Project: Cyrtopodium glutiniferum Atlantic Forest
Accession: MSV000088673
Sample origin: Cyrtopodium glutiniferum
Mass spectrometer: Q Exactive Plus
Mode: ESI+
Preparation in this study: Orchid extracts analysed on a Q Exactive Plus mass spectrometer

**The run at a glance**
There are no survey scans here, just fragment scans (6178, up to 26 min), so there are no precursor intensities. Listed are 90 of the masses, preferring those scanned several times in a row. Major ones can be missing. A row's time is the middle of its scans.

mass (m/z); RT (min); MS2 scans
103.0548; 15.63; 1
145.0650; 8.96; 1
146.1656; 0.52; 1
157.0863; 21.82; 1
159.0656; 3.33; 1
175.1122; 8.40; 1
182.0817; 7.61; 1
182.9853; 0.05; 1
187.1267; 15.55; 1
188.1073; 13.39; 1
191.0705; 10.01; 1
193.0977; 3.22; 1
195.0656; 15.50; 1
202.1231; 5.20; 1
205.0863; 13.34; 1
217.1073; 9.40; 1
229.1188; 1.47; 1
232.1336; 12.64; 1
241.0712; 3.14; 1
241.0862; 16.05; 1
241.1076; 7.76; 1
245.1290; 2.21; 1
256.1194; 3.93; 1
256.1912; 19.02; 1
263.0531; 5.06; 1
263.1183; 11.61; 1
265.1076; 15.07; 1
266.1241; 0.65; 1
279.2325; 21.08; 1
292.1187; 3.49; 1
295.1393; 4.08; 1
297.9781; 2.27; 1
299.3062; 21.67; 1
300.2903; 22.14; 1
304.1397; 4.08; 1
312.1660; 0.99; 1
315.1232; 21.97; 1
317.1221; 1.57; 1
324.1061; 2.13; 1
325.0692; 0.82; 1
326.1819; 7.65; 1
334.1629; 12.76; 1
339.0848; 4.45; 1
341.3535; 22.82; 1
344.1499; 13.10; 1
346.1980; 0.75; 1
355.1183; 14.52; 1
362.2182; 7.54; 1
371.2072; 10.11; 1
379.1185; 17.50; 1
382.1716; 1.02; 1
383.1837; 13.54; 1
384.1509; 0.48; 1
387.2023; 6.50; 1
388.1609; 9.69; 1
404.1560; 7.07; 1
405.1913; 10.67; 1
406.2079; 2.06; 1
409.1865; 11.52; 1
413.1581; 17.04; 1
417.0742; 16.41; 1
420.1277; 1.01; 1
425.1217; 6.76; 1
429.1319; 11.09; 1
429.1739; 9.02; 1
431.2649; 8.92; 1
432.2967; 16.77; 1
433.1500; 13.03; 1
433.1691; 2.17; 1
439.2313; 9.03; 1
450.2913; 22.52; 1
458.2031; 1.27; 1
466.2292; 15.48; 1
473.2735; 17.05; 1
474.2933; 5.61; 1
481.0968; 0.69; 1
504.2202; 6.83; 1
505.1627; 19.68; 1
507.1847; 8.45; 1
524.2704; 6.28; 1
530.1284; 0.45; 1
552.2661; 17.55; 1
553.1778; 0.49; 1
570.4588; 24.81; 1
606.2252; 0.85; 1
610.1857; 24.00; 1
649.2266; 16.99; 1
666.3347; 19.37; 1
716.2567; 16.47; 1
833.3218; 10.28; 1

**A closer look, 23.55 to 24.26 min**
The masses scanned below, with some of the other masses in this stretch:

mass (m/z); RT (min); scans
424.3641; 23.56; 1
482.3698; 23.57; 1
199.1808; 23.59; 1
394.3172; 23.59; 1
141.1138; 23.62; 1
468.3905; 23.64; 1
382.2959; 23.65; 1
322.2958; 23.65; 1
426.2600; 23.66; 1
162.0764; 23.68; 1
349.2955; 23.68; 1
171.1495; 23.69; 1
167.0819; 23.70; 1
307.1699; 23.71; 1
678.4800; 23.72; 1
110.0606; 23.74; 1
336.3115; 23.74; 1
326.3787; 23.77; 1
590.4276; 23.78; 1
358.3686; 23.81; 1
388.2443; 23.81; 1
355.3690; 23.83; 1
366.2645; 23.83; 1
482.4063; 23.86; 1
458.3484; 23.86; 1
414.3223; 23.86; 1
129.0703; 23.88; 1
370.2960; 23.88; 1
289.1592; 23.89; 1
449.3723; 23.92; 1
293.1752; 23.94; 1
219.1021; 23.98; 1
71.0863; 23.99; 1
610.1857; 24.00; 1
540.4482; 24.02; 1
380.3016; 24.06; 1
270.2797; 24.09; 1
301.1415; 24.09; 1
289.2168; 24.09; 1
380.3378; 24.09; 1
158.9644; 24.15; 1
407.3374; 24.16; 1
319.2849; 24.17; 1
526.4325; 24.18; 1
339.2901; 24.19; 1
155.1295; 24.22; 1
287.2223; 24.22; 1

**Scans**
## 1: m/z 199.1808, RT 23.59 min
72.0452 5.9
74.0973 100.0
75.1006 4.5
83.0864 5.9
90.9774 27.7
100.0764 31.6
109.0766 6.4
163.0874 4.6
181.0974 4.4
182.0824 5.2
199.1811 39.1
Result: Ion C11H23N2O+, likely [M+H]+ of C11H22N2O; structure open. Class: Organic carbonic acids and derivatives.
Annotated peaks:
  72.0452 C3H6NO+
  74.0973 C4H12N+
  83.0864 C6H11+
  100.0764 C5H10NO+ (loss of C6H13N)
  109.0766 C6H9N2+
  199.1811 C11H23N2O+ precursor
Chance of each structure for C11H22N2O [M+H]+:
  3-cyclohexyl-1,1-diethylurea, CCN(CC)C(=O)NC1CCCCC1: 0.20
  something else: 0.80

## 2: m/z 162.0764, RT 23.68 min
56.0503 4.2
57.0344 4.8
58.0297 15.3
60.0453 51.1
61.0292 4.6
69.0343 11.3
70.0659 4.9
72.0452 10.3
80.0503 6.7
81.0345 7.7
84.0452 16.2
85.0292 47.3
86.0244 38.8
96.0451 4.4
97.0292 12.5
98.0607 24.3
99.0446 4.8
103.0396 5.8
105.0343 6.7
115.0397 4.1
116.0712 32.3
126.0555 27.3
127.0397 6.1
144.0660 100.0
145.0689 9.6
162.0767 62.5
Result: Composition C6H12NO4+; not identified further.
Annotated peaks:
  56.0503 C3H6N+
  57.0344 C3H5O+
  58.0297 C2H4NO+
  60.0453 C2H6NO+
  61.0292 C2H5O2+
  69.0343 C4H5O+ (loss of C2H7NO3)
  70.0659 C4H8N+ (loss of C2H4O4)
  72.0452 C3H6NO+ (loss of C3H6O3)
  80.0503 C5H6N+
  81.0345 C5H5O+
  84.0452 C4H6NO+ (loss of C2H6O3)
  85.0292 C4H5O2+ (loss of C2H7NO2)
  86.0244 C3H4NO2+ (loss of C3H8O2)
  96.0451 C5H6NO+
  97.0292 C5H5O2+
  98.0607 C5H8NO+ (loss of CH2O2 + H2O)
  99.0446 C5H7O2+ (loss of CH5NO2)
  103.0396 C4H7O3+ (loss of C2H5NO)
  115.0397 C5H7O3+ (loss of CH5NO)
  116.0712 C5H10NO2+ (loss of CH2O2)
  126.0555 C6H8NO2+ (loss of 2 H2O)
  127.0397 C6H7O3+ (loss of H2O + NH3)
  144.0660 C6H10NO3+ (loss of H2O)
  162.0767 C6H12NO4+ precursor
Chance of each structure:
  2-amino-3,4,5,6-tetrahydroxyhexanal, NC(C=O)C(O)C(O)C(O)CO as [M+H-H2O]+: 0.11
  Glucosamine, NC1C(O)OC(CO)C(O)C1O as [M+H-H2O]+: 0.05
  3-amino-2,3-dideoxy-scyllo-inosose, NC1CC(=O)C(O)C(O)C1O as [M+H]+: 0.03
  something else: 0.81

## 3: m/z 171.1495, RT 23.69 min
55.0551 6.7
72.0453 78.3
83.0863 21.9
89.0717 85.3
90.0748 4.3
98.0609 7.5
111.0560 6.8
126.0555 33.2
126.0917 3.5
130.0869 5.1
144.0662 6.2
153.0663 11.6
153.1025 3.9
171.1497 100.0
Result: Ion C9H19N2O+, likely [M+H]+ of C9H18N2O; structure open.
Annotated peaks:
  55.0551 C4H7+
  72.0453 C3H6NO+ (loss of C6H13N)
  83.0863 C6H11+ (loss of C3H8N2O)
  89.0717 C3H9N2O+ (loss of C6H10)
  98.0609 C5H8NO+ (loss of C4H11N)
  126.0917 C7H12NO+ (loss of C2H7N)
  171.1497 C9H19N2O+ precursor
Chance of each structure for C9H18N2O [M+H]+:
  3-Cyclohexyl-1,1-dimethylurea, CN(C)C(=O)NC1CCCCC1: 0.20
  something else: 0.80

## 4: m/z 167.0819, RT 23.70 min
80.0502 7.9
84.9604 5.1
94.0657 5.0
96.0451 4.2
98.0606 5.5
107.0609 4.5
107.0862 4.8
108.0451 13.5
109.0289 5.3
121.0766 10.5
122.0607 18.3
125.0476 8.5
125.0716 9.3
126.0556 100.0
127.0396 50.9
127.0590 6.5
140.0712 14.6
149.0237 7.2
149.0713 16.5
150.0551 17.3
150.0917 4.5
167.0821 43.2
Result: Composition C8H11N2O2+; not identified further.
Annotated peaks:
  80.0502 C5H6N+ (loss of C3H5NO2)
  94.0657 C6H8N+ (loss of C2H3NO2)
  96.0451 C5H6NO+ (loss of C3H5NO)
  98.0606 C5H8NO+ (loss of C3H3NO)
  107.0609 C6H7N2+ (loss of C2H4O2)
  108.0451 C6H6NO+ (loss of C2H5NO)
  109.0289 C6H5O2+ (loss of C2H6N2)
  121.0766 C7H9N2+ (loss of CH2O2)
  122.0607 C7H8NO+ (loss of CH3NO)
  125.0716 C6H9N2O+ (loss of C2H2O)
  126.0556 C6H8NO2+ (loss of C2H3N)
  140.0712 C7H10NO2+ (loss of HCN)
  149.0713 C8H9N2O+ (loss of H2O)
  150.0551 C8H8NO2+ (loss of NH3)
  167.0821 C8H11N2O2+ precursor

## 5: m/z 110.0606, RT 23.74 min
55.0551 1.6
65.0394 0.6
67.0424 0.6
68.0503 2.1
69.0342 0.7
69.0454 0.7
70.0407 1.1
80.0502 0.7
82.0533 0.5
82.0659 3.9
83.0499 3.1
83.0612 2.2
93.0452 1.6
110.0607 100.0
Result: Composition C6H8NO+; not identified further.
Annotated peaks:
  55.0551 C4H7+ (loss of C2HNO)
  65.0394 C5H5+ (loss of CH3NO)
  68.0503 C4H6N+ (loss of C2H2O)
  69.0342 C4H5O+ (loss of C2H3N)
  80.0502 C5H6N+ (loss of CH2O)
  82.0659 C5H8N+ (loss of CO)
  83.0499 C5H7O+ (loss of HCN)
  110.0607 C6H8NO+ precursor

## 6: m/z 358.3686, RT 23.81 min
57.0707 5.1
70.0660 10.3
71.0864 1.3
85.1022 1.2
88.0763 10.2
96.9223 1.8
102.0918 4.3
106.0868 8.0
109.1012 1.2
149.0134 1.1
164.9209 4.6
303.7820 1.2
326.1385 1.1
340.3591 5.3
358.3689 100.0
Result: Composition C22H48NO2+; not identified further.
Annotated peaks:
  57.0707 C4H9+
  71.0864 C5H11+
  85.1022 C6H13+
  109.1012 C8H13+
  340.3591 C22H46NO+ (loss of H2O)
  358.3689 C22H48NO2+ precursor

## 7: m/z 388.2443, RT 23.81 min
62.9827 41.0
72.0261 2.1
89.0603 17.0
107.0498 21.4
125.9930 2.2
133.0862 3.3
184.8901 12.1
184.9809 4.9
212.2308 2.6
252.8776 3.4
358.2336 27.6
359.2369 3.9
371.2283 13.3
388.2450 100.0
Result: Fragments with one fitting formula: 133.0862 C6H13O3+, 107.0498 C7H7O+, 89.0603 C4H9O2+. Possible markers: 89.0603 (polyethylene glycol unit).

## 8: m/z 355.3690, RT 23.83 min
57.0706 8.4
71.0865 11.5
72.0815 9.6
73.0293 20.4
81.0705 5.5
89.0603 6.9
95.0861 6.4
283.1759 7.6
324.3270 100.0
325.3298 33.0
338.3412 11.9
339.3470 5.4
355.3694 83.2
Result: Ion C22H47N2O+, likely [M+H]+ of C22H46N2O; structure open.
Annotated peaks:
  57.0706 C4H9+
  71.0865 C5H11+
  72.0815 C4H10N+
  81.0705 C6H9+
  95.0861 C7H11+
  324.3270 C21H42NO+ (loss of CH5N)
  355.3694 C22H47N2O+ precursor
Chance of each structure for C22H46N2O [M+H]+:
  N-[3-(methylamino)propyl]octadecanamide, CCCCCCCCCCCCCCCCCC(=O)NCCCNC: 0.34
  something else: 0.66

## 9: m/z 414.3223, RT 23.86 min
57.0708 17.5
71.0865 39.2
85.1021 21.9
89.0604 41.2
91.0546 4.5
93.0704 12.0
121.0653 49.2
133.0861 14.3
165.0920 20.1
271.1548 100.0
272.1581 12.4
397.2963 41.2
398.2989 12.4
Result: Ion C23H44NO5+, likely [M+NH4]+ of C23H40O5; structure open.
Annotated peaks:
  57.0708 C4H9+
  71.0865 C5H11+
  85.1021 C6H13+
  91.0546 C7H7+
  93.0704 C7H9+
  121.0653 C8H9O+
  165.0920 C10H13O2+
  271.1548 C14H23O5+
  397.2963 C23H41O5+ (loss of NH3)

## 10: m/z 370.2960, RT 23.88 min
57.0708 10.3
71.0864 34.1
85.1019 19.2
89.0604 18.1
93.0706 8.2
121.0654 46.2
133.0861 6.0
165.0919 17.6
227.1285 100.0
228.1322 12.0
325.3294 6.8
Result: Ion C21H40NO4+, likely [M+NH4]+ of C21H36O4; structure open.
Annotated peaks:
  57.0708 C4H9+
  71.0864 C5H11+
  85.1019 C6H13+
  93.0706 C7H9+
  121.0654 C8H9O+
  165.0919 C10H13O2+
  227.1285 C12H19O4+

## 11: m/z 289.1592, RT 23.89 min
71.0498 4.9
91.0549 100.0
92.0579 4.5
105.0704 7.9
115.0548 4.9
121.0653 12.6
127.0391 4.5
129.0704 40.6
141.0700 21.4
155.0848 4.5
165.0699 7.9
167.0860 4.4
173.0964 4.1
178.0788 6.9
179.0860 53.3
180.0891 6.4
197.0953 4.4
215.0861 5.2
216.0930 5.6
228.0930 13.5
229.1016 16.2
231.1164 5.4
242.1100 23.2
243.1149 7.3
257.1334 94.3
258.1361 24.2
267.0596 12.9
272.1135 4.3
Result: Composition C21H21O+; not identified further.
Annotated peaks:
  71.0498 C4H7O+
  91.0549 C7H7+
  105.0704 C8H9+
  115.0548 C9H7+
  121.0653 C8H9O+
  129.0704 C10H9+
  141.0700 C11H9+
  165.0699 C13H9+
  167.0860 C13H11+
  173.0964 C12H13O+
  179.0860 C14H11+
  215.0861 C17H11+ (loss of C4H10O)
  229.1016 C18H13+ (loss of C3H8O)
  242.1100 C19H14+•
  257.1334 C20H17+ (loss of CH4O)

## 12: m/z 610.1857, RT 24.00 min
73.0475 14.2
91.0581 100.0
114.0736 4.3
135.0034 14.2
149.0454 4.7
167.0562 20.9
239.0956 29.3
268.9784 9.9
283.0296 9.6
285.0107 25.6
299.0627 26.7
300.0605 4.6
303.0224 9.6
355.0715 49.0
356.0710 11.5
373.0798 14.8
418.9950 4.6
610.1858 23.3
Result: Likely siloxane background ion.

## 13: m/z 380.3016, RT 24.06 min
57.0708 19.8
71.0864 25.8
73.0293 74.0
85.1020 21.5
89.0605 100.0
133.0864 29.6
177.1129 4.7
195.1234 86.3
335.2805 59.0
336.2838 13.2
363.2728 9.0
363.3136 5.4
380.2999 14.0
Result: Ion C19H42NO6+, likely [M+NH4]+ of C19H38O6; structure open. Class: Carboxylic acids and derivatives.
Annotated peaks:
  57.0708 C4H9+
  71.0864 C5H11+
  73.0293 C3H5O2+
  85.1020 C6H13+
  89.0605 C4H9O2+
  133.0864 C6H13O3+
  177.1129 C8H17O4+
  195.1234 C8H19O5+
  335.2805 C18H39O5+ (loss of CH3NO)
  380.2999 C19H42NO6+ precursor
Chance of each structure for C19H38O6 [M+NH4]+:
  CCCCCCCCCCOCCOCCOCCOCCOC=O (in silico): 0.18
  something else: 0.82

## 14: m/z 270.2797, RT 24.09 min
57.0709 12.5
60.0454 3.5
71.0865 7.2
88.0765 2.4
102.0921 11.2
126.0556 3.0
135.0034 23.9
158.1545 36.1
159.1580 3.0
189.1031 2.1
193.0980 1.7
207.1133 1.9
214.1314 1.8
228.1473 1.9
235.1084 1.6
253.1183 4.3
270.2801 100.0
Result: Ion C17H36NO+, likely [M+H]+ of C17H35NO; structure open.
Annotated peaks:
  57.0709 C4H9+
  60.0454 C2H6NO+
  71.0865 C5H11+
  88.0765 C4H10NO+
  102.0921 C5H12NO+
  158.1545 C9H20NO+
  270.2801 C17H36NO+ precursor

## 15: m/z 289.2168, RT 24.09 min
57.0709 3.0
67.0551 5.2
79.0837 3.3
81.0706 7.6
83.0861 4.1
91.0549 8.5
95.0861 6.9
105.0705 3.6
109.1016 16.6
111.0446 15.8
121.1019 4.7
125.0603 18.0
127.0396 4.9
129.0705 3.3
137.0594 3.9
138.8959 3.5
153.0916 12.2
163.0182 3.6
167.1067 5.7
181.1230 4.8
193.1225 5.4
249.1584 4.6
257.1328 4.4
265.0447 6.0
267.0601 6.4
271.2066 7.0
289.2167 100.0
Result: Composition C19H29O2+; not identified further.
Annotated peaks:
  57.0709 C4H9+
  67.0551 C5H7+
  81.0706 C6H9+
  83.0861 C6H11+
  91.0549 C7H7+
  95.0861 C7H11+
  105.0705 C8H9+
  109.1016 C8H13+
  111.0446 C6H7O2+
  121.1019 C9H13+
  125.0603 C7H9O2+
  129.0705 C10H9+
  153.0916 C9H13O2+
  167.1067 C10H15O2+
  181.1230 C11H17O2+
  193.1225 C12H17O2+ (loss of C7H12)
  271.2066 C19H27O+ (loss of H2O)
  289.2167 C19H29O2+ precursor

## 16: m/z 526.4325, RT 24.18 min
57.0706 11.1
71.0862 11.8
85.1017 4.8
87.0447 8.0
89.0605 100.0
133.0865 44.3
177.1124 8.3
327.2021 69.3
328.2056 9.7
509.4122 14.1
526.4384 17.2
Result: Ion C27H60NO8+, likely [M+NH4]+ of C27H56O8; structure open.
Annotated peaks:
  57.0706 C4H9+
  71.0862 C5H11+
  85.1017 C6H13+
  87.0447 C4H7O2+
  526.4384 C27H60NO8+ precursor
Chance of each structure for C27H56O8 [M+NH4]+:
  CCCCCCCCCCCCCOCCOCCOCCOCCOCCOCCOCCO: 0.19
  CCCCCCCCCCCC(C)OCCOCCOCCOCCOCCOCCOCCO (in silico): 0.10
  something else: 0.71

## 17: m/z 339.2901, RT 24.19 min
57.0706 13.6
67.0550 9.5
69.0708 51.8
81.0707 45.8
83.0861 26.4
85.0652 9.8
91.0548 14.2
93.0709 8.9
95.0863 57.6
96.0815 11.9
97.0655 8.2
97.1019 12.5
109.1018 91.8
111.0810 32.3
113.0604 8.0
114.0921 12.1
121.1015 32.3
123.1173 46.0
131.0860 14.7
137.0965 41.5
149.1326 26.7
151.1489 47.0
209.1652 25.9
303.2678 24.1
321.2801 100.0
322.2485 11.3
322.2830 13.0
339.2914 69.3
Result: Composition C21H39O3+; not identified further.
Annotated peaks:
  57.0706 C4H9+
  67.0550 C5H7+
  69.0708 C5H9+
  81.0707 C6H9+
  83.0861 C6H11+
  85.0652 C5H9O+
  91.0548 C7H7+
  93.0709 C7H9+
  95.0863 C7H11+
  97.0655 C6H9O+
  97.1019 C7H13+
  109.1018 C8H13+
  111.0810 C7H11O+
  113.0604 C6H9O2+
  121.1015 C9H13+
  123.1173 C9H15+
  131.0860 C10H11+
  137.0965 C9H13O+
  149.1326 C11H17+
  151.1489 C11H19+
  321.2801 C21H37O2+ (loss of H2O)
  339.2914 C21H39O3+ precursor

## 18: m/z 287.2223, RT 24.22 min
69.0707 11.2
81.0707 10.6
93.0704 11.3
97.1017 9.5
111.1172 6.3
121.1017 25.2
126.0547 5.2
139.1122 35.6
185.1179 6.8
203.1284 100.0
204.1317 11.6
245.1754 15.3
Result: Ion C16H31O4+, likely [M+H]+ of C16H30O4; structure open.
Annotated peaks:
  69.0707 C5H9+
  81.0707 C6H9+
  93.0704 C7H9+
  97.1017 C7H13+
  111.1172 C8H15+
  121.1017 C9H13+
  139.1122 C9H15O+
  185.1179 C10H17O3+
  203.1284 C10H19O4+ (loss of C6H12)
  245.1754 C13H25O4+ (loss of C3H6)

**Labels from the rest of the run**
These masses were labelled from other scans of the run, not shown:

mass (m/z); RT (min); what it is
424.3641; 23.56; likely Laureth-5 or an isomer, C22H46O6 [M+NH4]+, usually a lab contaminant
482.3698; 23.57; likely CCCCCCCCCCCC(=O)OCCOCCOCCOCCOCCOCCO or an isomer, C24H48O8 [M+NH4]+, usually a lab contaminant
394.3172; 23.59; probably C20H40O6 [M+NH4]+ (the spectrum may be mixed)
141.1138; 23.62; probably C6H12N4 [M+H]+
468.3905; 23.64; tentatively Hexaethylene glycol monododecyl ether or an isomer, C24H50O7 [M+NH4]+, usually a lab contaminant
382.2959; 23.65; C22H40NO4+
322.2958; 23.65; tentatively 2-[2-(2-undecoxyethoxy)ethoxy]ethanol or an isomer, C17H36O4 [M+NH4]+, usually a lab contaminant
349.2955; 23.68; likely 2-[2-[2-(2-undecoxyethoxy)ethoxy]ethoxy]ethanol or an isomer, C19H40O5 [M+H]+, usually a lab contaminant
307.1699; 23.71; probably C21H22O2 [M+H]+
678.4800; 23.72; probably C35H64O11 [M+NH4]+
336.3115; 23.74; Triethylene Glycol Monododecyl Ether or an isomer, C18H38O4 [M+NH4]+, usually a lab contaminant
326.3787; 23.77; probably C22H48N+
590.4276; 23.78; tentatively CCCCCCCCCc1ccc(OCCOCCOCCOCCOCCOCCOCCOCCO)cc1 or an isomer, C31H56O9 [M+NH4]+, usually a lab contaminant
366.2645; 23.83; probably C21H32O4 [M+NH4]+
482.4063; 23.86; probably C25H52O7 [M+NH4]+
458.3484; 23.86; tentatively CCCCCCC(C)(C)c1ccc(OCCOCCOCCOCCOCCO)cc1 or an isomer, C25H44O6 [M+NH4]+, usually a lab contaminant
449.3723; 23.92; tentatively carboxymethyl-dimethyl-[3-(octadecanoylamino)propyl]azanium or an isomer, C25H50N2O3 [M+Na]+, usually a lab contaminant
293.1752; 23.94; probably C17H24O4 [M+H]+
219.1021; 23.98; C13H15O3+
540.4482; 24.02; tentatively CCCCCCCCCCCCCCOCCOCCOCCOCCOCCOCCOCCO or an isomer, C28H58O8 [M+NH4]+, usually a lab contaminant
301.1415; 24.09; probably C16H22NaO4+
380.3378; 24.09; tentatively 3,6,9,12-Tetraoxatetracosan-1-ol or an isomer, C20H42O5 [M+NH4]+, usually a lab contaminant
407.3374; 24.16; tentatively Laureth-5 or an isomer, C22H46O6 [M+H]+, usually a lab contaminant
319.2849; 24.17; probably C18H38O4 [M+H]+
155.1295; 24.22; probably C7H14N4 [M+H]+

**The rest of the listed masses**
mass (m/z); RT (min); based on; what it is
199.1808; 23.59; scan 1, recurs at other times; probably C11H22N2O [M+H]+ (perhaps background, or a peak's tail)
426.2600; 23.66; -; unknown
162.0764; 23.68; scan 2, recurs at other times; C6H12NO4+ (perhaps background, or a peak's tail)
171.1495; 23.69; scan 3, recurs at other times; probably C9H18N2O [M+H]+ (perhaps background, or a peak's tail)
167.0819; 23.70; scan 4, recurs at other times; C8H11N2O2+ (perhaps background, or a peak's tail)
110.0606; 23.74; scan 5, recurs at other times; C6H8NO+ (perhaps background, or a peak's tail)
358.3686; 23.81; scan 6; C22H48NO2+
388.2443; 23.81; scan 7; unknown
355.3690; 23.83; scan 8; probably C22H46N2O [M+H]+
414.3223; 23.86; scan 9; probably C23H40O5 [M+NH4]+
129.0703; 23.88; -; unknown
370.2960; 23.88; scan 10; probably C21H36O4 [M+NH4]+
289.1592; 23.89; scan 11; C21H21O+
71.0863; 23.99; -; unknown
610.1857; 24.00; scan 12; probably a siloxane background ion
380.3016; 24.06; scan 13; probably C19H38O6 [M+NH4]+
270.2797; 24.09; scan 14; probably C17H35NO [M+H]+
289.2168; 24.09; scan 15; C19H29O2+
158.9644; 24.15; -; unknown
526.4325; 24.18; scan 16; probably C27H56O8 [M+NH4]+
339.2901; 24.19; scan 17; C21H39O3+
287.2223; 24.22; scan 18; probably C16H30O4 [M+H]+